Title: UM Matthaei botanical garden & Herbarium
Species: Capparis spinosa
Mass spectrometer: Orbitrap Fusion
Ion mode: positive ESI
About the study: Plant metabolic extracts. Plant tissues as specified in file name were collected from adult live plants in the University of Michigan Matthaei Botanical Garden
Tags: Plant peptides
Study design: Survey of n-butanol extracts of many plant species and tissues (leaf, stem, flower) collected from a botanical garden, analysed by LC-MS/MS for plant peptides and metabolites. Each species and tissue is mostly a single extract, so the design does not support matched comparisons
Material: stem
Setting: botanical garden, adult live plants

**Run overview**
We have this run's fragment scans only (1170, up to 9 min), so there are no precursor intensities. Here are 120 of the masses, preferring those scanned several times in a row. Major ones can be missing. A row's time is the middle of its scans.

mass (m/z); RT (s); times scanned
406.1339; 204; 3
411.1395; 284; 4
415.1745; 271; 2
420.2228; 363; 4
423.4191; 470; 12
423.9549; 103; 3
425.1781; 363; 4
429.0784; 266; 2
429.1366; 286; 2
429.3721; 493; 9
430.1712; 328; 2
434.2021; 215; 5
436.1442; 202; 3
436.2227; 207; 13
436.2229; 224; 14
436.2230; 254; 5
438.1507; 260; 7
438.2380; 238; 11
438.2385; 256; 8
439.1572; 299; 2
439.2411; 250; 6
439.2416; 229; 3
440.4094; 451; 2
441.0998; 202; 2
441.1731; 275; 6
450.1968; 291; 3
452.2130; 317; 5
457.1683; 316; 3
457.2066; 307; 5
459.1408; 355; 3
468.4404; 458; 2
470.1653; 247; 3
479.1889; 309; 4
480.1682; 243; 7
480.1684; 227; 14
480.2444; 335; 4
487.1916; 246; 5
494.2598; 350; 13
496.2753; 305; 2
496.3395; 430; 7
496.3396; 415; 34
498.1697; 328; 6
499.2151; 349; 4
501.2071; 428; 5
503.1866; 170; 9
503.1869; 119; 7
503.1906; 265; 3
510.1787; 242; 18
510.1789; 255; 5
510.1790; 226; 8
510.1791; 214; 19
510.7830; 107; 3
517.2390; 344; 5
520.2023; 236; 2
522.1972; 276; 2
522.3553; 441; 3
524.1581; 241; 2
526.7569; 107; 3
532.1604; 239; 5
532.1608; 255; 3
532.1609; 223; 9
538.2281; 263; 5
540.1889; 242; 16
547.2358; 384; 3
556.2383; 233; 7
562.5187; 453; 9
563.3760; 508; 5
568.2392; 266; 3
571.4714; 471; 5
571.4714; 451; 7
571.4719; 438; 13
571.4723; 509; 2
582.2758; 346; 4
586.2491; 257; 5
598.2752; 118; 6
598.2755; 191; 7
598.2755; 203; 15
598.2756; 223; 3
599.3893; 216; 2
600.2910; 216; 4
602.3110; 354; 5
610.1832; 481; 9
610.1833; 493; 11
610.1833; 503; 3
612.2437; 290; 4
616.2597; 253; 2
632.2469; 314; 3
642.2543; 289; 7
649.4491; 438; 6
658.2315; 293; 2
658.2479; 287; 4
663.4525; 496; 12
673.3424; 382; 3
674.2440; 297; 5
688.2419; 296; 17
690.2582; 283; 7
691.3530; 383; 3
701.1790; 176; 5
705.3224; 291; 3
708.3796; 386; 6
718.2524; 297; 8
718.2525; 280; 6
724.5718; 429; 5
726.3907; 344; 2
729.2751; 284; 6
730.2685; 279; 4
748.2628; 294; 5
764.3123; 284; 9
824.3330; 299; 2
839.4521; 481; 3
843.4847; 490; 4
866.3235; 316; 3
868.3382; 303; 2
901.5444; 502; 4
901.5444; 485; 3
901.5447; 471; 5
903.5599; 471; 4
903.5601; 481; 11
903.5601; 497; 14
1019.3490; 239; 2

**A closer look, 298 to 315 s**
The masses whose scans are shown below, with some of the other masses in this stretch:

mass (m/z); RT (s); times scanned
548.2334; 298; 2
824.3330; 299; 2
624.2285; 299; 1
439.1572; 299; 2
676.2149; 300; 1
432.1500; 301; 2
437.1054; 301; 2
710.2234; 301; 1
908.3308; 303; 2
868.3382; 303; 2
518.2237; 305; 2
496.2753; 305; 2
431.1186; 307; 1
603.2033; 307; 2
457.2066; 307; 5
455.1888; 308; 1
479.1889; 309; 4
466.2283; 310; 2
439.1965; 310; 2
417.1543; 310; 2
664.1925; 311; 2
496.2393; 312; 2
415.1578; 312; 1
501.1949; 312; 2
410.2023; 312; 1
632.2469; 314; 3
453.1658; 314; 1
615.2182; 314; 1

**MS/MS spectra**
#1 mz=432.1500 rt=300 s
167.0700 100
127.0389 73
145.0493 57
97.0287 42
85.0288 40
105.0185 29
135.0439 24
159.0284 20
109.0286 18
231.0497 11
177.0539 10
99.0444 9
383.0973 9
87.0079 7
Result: Ion C18H26NO11+, likely [M+NH4]+ of C18H22O11; structure open.
Peaks: 383.0973 = C17H19O10+; 231.0497 = C9H11O7+; 177.0539 = C10H9O3+; 167.0700 = C9H11O3+; 159.0284 = C6H7O5+; 145.0493 = C6H9O4+; 135.0439 = C8H7O2+; 127.0389 = C6H7O3+; 109.0286 = C6H5O2+; 105.0185 = C3H5O4+; 99.0444 = C5H7O2+; 97.0287 = C5H5O2+; 87.0079 = C3H3O3+; 85.0288 = C4H5O2+

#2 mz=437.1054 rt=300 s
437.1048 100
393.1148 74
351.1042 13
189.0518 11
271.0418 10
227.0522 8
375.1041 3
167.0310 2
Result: Appears at about the same time as scan 1, and the two masses fit one molecule, C18H22O11, as [M+NH4]+ there and [M+Na]+ here. So this ion is probably C18H22NaO11+.
Peaks: 437.1048 = C18H22NaO11+ (precursor); 393.1148 = C17H22NaO9+ (loss of CO2); 375.1041 = C17H20NaO8+ (loss of CH2O3); 351.1042 = C15H20NaO8+ (loss of C3H2O3); 271.0418 = C9H12NaO8+; 227.0522 = C8H12NaO6+; 189.0518 = C9H10NaO3+

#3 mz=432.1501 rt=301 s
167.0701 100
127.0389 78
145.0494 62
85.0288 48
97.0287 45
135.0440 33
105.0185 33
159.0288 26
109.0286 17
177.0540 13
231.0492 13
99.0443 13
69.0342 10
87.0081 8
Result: Ion C18H26NO11+, likely [M+NH4]+ of C18H22O11; structure open.
Peaks: 231.0492 = C9H11O7+; 177.0540 = C10H9O3+; 167.0701 = C9H11O3+; 159.0288 = C6H7O5+; 145.0494 = C6H9O4+; 135.0440 = C8H7O2+; 127.0389 = C6H7O3+; 109.0286 = C6H5O2+; 105.0185 = C3H5O4+; 99.0443 = C5H7O2+; 97.0287 = C5H5O2+; 87.0081 = C3H3O3+; 85.0288 = C4H5O2+; 69.0342 = C4H5O+

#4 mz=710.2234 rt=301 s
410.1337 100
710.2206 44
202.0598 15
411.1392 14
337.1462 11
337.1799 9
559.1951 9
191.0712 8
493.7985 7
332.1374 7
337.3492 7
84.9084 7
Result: Tentative formulas, best first: C34H41NNaO12S+ 0.29; C31H42N3O12P2+ 0.13.

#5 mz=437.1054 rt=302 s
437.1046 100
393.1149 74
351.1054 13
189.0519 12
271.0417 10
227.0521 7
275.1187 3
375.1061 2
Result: Elutes with scan 1, and the two masses fit one molecule, C18H22O11, as [M+NH4]+ there and [M+Na]+ here. The ion is then C18H22NaO11+.
Peaks: 437.1046 = C18H22NaO11+ (precursor); 393.1149 = C17H22NaO9+ (loss of CO2); 351.1054 = C15H20NaO8+ (loss of C3H2O3); 271.0417 = C9H12NaO8+; 227.0521 = C8H12NaO6+; 189.0519 = C9H10NaO3+

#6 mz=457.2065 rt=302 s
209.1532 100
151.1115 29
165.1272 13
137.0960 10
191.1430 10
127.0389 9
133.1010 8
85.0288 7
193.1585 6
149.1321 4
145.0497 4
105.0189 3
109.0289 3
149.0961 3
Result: Ion formula C22H33O10+; adduct and structure open.
Peaks: 209.1532 = C13H21O2+; 193.1585 = C13H21O+; 191.1430 = C13H19O+; 165.1272 = C11H17O+; 151.1115 = C10H15O+; 149.1321 = C11H17+; 137.0960 = C9H13O+; 133.1010 = C10H13+; 127.0389 = C6H7O3+; 85.0288 = C4H5O2+

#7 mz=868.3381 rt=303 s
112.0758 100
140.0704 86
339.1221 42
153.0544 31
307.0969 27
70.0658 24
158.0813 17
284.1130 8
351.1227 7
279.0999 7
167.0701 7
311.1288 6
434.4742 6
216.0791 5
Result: Small ions: 158.0813 C7H12NO3+, 153.0544 C8H9O3+, 140.0704 C7H10NO2+, 112.0758 C6H10NO+, 70.0658 C4H8N+.

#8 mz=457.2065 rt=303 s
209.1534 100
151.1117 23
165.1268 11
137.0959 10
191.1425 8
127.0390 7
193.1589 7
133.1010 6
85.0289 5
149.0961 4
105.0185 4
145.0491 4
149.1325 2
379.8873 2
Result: Ion formula C22H33O10+; adduct and structure open.
Peaks: 209.1534 = C13H21O2+; 193.1589 = C13H21O+; 191.1425 = C13H19O+; 165.1268 = C11H17O+; 151.1117 = C10H15O+; 149.0961 = C10H13O+; 137.0959 = C9H13O+; 133.1010 = C10H13+; 127.0390 = C6H7O3+; 85.0289 = C4H5O2+

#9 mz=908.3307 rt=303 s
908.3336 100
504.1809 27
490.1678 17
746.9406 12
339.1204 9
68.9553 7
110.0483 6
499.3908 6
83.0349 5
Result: Ion formula probably C39H56NO23+. What was isolated is the M+2 isotope of that ion.

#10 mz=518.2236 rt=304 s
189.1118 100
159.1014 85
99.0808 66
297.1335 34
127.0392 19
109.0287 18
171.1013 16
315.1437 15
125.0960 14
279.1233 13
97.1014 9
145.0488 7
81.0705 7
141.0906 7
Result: Ion C23H36NO12+, likely [M+NH4]+ of C23H32O12; structure open. This scan alone may not settle the call.
Peaks: 315.1437 = C15H23O7+; 297.1335 = C15H21O6+; 279.1233 = C15H19O5+; 189.1118 = C9H17O4+; 171.1013 = C9H15O3+; 159.1014 = C8H15O3+; 145.0488 = C6H9O4+; 141.0906 = C8H13O2+; 127.0392 = C6H7O3+; 125.0960 = C8H13O+; 109.0287 = C6H5O2+; 99.0808 = C6H11O+; 97.1014 = C7H13+; 81.0705 = C6H9+

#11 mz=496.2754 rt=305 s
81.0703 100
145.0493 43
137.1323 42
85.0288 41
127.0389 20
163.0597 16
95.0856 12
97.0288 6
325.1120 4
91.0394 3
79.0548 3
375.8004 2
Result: Tentatively Jasminoside N, CC(C)=CCCC(C)=CCOC1OC(COC2OC(CO)C(O)C(O)C2O)C(O)C(O)C1O or a related isomer (C22H38O11, [M+NH4]+). Class: Prenol lipids.
Chance of each structure for C22H38O11 [M+NH4]+: Jasminoside N, CC(C)=CCCC(C)=CCOC1OC(COC2OC(CO)C(O)C(O)C2O)C(O)C(O)C1O, p=12%; C=CC(C)(CCC=C(C)C)OC1OC(CO)C(OC2OC(CO)C(O)C(O)C2O)C(O)C1O, p=9%; CC(C)=CCCC(C)=CCOC1OC(CO)C(OC2OC(CO)C(O)C(O)C2O)C(O)C1O, p=6%; C=CC(C)(CCC=C(C)C)OC1OC(COC2OC(CO)C(O)C(O)C2O)C(O)C(O)C1O (in silico), p=3%; not listed, p=70%
Peaks: 163.0597 = C6H11O5+; 145.0493 = C6H9O4+; 137.1323 = C10H17+; 127.0389 = C6H7O3+; 97.0288 = C5H5O2+; 95.0856 = C7H11+; 85.0288 = C4H5O2+; 81.0703 = C6H9+

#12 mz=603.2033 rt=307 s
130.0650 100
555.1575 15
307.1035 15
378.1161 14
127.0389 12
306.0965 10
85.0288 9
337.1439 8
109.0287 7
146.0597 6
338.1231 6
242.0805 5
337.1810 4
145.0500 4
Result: Ion C25H35N2O15+, likely [M+NH4]+ of C25H31NO15; structure open.
Peaks: 555.1575 = C24H29NO14+•; 378.1161 = C18H20NO8+; 338.1231 = C16H20NO7+; 337.1810 = C22H25O3+; 307.1035 = C12H19O9+; 306.0965 = C15H16NO6+; 242.0805 = C14H12NO3+; 146.0597 = C9H8NO+; 130.0650 = C9H8N+; 127.0389 = C6H7O3+; 109.0287 = C6H5O2+; 85.0288 = C4H5O2+

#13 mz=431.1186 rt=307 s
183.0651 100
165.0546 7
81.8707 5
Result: Ion formula probably C18H23O12+.
Peaks: 183.0651 = C9H11O4+; 165.0546 = C9H9O3+

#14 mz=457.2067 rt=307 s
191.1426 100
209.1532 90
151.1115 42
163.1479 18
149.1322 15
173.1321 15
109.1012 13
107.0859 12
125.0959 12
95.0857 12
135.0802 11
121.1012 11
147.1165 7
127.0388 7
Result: Ion formula C22H33O10+; adduct and structure open.
Peaks: 209.1532 = C13H21O2+; 191.1426 = C13H19O+; 173.1321 = C13H17+; 163.1479 = C12H19+; 151.1115 = C10H15O+; 149.1322 = C11H17+; 147.1165 = C11H15+; 135.0802 = C9H11O+; 127.0388 = C6H7O3+; 125.0959 = C8H13O+; 121.1012 = C9H13+; 109.1012 = C8H13+; 107.0859 = C8H11+; 95.0857 = C7H11+

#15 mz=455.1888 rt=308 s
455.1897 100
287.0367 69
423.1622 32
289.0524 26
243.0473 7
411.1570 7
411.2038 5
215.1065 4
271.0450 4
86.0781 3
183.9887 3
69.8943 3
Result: Ion formula probably C20H32NaO10+. This spectrum alone may not be enough to confirm it.
Peaks: 455.1897 = C20H32NaO10+ (precursor); 423.1622 = C19H28NaO9+ (loss of CH4O); 289.0524 = C9H14NaO9+; 287.0367 = C9H12NaO9+; 271.0450 = C11H11O8+; 243.0473 = C8H12NaO7+; 215.1065 = C14H15O2+

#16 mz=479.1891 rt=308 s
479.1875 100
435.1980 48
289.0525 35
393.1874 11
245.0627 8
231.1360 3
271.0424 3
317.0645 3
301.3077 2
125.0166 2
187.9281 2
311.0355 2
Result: Ion C22H32NaO10+, likely [M+Na]+ of C22H32O10; structure open.
Chance of each structure for C22H32O10 [M+Na]+: CC1=CC(=O)CC(C)(C)C1C=CC(C)OC1OC(COC(=O)CC(=O)O)C(O)C(O)C1O (in silico), p=16%; CC(=O)C=CC1C(C)=CC(OC2OC(COC(=O)CC(=O)O)C(O)C(O)C2O)CC1(C)C (in silico), p=3%; not listed, p=81%
Peaks: 479.1875 = C22H32NaO10+ (precursor); 435.1980 = C21H32NaO8+ (loss of CO2); 393.1874 = C19H30NaO7+ (loss of C3H2O3); 289.0525 = C9H14NaO9+; 271.0424 = C9H12NaO8+; 245.0627 = C8H14NaO7+; 231.1360 = C13H20NaO2+

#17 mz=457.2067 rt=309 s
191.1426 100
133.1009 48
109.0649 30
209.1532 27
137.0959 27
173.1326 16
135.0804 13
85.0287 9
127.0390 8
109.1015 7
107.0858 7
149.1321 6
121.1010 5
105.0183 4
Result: Appears at about the same time as scan 16, and the two masses fit one molecule, C22H32O10, as [M+Na]+ there and [M+H]+ here. The ion is then C22H33O10+.
Peaks: 209.1532 = C13H21O2+; 191.1426 = C13H19O+; 173.1326 = C13H17+; 149.1321 = C11H17+; 137.0959 = C9H13O+; 135.0804 = C9H11O+; 133.1009 = C10H13+; 127.0390 = C6H7O3+; 121.1010 = C9H13+; 109.1015 = C8H13+; 109.0649 = C7H9O+; 107.0858 = C8H11+; 105.0183 = C3H5O4+; 85.0287 = C4H5O2+

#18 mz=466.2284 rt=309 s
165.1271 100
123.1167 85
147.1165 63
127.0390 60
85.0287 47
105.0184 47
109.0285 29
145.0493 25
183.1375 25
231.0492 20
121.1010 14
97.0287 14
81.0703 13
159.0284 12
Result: Ion C20H36NO11+, likely [M+NH4]+ of C20H32O11; structure open.
Peaks: 231.0492 = C9H11O7+; 183.1375 = C11H19O2+; 165.1271 = C11H17O+; 159.0284 = C6H7O5+; 147.1165 = C11H15+; 145.0493 = C6H9O4+; 127.0390 = C6H7O3+; 123.1167 = C9H15+; 121.1010 = C9H13+; 109.0285 = C6H5O2+; 105.0184 = C3H5O4+; 97.0287 = C5H5O2+; 85.0287 = C4H5O2+; 81.0703 = C6H9+

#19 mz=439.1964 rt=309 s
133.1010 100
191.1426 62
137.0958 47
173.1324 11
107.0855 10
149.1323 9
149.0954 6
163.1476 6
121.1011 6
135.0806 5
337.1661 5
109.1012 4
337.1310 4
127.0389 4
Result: Ion formula C22H31O9+; adduct and structure open.
Peaks: 191.1426 = C13H19O+; 173.1324 = C13H17+; 163.1476 = C12H19+; 149.1323 = C11H17+; 149.0954 = C10H13O+; 137.0958 = C9H13O+; 135.0806 = C9H11O+; 133.1010 = C10H13+; 121.1011 = C9H13+; 109.1012 = C8H13+; 107.0855 = C8H11+

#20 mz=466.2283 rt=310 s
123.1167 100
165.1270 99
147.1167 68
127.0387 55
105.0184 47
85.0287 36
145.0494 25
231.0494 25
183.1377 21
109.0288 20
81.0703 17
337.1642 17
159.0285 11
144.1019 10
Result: Ion C20H36NO11+, likely [M+NH4]+ of C20H32O11; structure open.
Peaks: 337.1642 = C18H25O6+; 231.0494 = C9H11O7+; 183.1377 = C11H19O2+; 165.1270 = C11H17O+; 159.0285 = C6H7O5+; 147.1167 = C11H15+; 145.0494 = C6H9O4+; 127.0387 = C6H7O3+; 123.1167 = C9H15+; 109.0288 = C6H5O2+; 105.0184 = C3H5O4+; 85.0287 = C4H5O2+; 81.0703 = C6H9+

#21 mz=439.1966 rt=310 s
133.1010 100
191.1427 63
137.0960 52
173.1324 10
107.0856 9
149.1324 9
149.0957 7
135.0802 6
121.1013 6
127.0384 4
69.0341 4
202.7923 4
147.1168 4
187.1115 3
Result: Ion formula C22H31O9+; adduct and structure open.
Peaks: 191.1427 = C13H19O+; 173.1324 = C13H17+; 149.1324 = C11H17+; 149.0957 = C10H13O+; 137.0960 = C9H13O+; 135.0802 = C9H11O+; 133.1010 = C10H13+; 127.0384 = C6H7O3+; 121.1013 = C9H13+; 107.0856 = C8H11+; 69.0341 = C4H5O+

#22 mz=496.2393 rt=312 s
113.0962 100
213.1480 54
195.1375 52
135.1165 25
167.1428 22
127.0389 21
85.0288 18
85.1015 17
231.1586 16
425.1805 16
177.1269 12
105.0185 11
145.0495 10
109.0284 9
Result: Ion C21H38NO12+, likely [M+NH4]+ of C21H34O12; structure open.
Peaks: 425.1805 = C21H29O9+; 231.1586 = C12H23O4+; 213.1480 = C12H21O3+; 195.1375 = C12H19O2+; 177.1269 = C12H17O+; 167.1428 = C11H19O+; 145.0495 = C6H9O4+; 135.1165 = C10H15+; 127.0389 = C6H7O3+; 113.0962 = C7H13O+; 109.0284 = C6H5O2+; 105.0185 = C3H5O4+; 85.1015 = C6H13+; 85.0288 = C4H5O2+

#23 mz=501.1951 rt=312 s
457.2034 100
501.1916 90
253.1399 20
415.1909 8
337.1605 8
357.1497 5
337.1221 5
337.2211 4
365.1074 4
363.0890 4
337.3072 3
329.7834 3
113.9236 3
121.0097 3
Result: Comes out with scan 22, and together they fit one molecule, C21H34O12, as [M+NH4]+ there and [M+Na]+ here. That would make the ion C21H34NaO12+.
Peaks: 501.1916 = C21H34NaO12+ (precursor); 457.2034 = C20H34NaO10+ (loss of CO2); 357.1497 = C15H26NaO8+; 337.1605 = C16H26NaO6+; 253.1399 = C12H22NaO4+

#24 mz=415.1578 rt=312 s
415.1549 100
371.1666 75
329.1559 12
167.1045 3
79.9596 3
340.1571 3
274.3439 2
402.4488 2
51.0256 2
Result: Ion C17H28NaO10+, likely [M+Na]+ of C17H28O10; structure open.
Peaks: 415.1549 = C17H28NaO10+ (precursor); 371.1666 = C16H28NaO8+ (loss of CO2); 329.1559 = C14H26NaO7+ (loss of C3H2O3); 167.1045 = C8H16NaO2+

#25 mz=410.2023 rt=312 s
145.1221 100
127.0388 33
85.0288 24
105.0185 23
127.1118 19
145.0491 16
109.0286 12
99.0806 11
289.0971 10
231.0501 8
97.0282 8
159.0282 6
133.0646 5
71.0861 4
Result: Elutes with scan 24, and the two masses fit one molecule, C17H28O10, as [M+Na]+ there and [M+NH4]+ here. That would make the ion C17H32NO10+.
Chance of each structure for C17H28O10 [M+NH4]+: CCCCCC(=O)CCOC1OC(COC(=O)CC(=O)O)C(O)C(O)C1O (in silico), p=21%; not listed, p=79%
Peaks: 159.0282 = C6H7O5+; 145.1221 = C8H17O2+; 145.0491 = C6H9O4+; 133.0646 = C9H9O+; 127.1118 = C8H15O+; 127.0388 = C6H7O3+; 109.0286 = C6H5O2+; 105.0185 = C3H5O4+; 99.0806 = C6H11O+; 97.0282 = C5H5O2+; 85.0288 = C4H5O2+; 71.0861 = C5H11+

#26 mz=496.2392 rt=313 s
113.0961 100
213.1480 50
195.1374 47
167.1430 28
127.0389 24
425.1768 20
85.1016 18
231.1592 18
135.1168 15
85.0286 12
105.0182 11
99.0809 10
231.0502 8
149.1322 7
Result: Ion C21H38NO12+, likely [M+NH4]+ of C21H34O12; structure open.
Peaks: 231.1592 = C12H23O4+; 231.0502 = C9H11O7+; 213.1480 = C12H21O3+; 195.1374 = C12H19O2+; 167.1430 = C11H19O+; 149.1322 = C11H17+; 135.1168 = C10H15+; 127.0389 = C6H7O3+; 113.0961 = C7H13O+; 105.0182 = C3H5O4+; 99.0809 = C6H11O+; 85.1016 = C6H13+; 85.0286 = C4H5O2+

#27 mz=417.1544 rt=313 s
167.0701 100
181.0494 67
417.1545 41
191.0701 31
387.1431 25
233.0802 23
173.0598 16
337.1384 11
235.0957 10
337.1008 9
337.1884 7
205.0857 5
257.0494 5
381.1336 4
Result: Ion formula C22H25O8+; adduct and structure open. Class: Furanoid lignans.
Peaks: 417.1545 = C22H25O8+ (precursor); 387.1431 = C21H23O7+ (loss of CH2O); 381.1336 = C22H21O6+ (loss of 2 H2O); 235.0957 = C13H15O4+; 233.0802 = C13H13O4+; 205.0857 = C12H13O3+; 191.0701 = C11H11O3+; 181.0494 = C9H9O4+; 173.0598 = C11H9O2+; 167.0701 = C9H11O3+

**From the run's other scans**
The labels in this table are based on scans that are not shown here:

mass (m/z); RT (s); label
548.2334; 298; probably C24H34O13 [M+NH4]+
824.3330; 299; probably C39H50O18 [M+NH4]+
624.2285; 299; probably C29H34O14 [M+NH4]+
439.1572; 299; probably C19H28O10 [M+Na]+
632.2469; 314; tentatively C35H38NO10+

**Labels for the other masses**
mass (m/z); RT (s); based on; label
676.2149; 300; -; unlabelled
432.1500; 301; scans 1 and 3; probably C18H22O11 [M+NH4]+
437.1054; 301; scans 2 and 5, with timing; probably [M+Na]+ of the molecule that gives 432.1500 (C18H22O11)
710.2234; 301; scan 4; unlabelled
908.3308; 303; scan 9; perhaps an isotope peak of C39H56NO23+
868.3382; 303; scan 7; unlabelled
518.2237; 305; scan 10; probably C23H32O12 [M+NH4]+
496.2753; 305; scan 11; tentatively Jasminoside N or an isomer, C22H38O11 [M+NH4]+
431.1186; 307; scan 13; tentatively C18H23O12+
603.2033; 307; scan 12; probably C25H31NO15 [M+NH4]+
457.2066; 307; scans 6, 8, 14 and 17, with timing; probably [M+H]+ of the molecule that gives 479.1889 (C22H32O10)
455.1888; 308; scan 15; tentatively C20H32NaO10+
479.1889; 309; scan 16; probably C22H32O10 [M+Na]+
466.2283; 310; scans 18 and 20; probably C20H32O11 [M+NH4]+
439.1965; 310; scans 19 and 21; C22H31O9+
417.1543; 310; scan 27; C22H25O8+
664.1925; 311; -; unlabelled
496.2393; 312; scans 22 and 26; probably C21H34O12 [M+NH4]+
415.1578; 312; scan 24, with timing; probably [M+Na]+ of the molecule that gives 410.2023 (C17H28O10)
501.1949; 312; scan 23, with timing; probably [M+Na]+ of the molecule that gives 496.2393 (C21H34O12)
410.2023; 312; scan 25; probably C17H28O10 [M+NH4]+
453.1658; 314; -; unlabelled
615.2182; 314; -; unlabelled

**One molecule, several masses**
- At 301 s, 2 masses probably come from one molecule, C18H22O11: 432.1500 [M+NH4]+ and 437.1054 [M+Na]+.
- At 309 s, 2 masses probably come from one molecule, C22H32O10: 479.1889 [M+Na]+ and 457.2066 [M+H]+.
- At 312 s, 2 masses probably come from one molecule, C21H34O12: 496.2393 [M+NH4]+ and 501.1949 [M+Na]+.
- At 312 s, 2 masses probably come from one molecule, C17H28O10: 410.2023 [M+NH4]+ and 415.1578 [M+Na]+.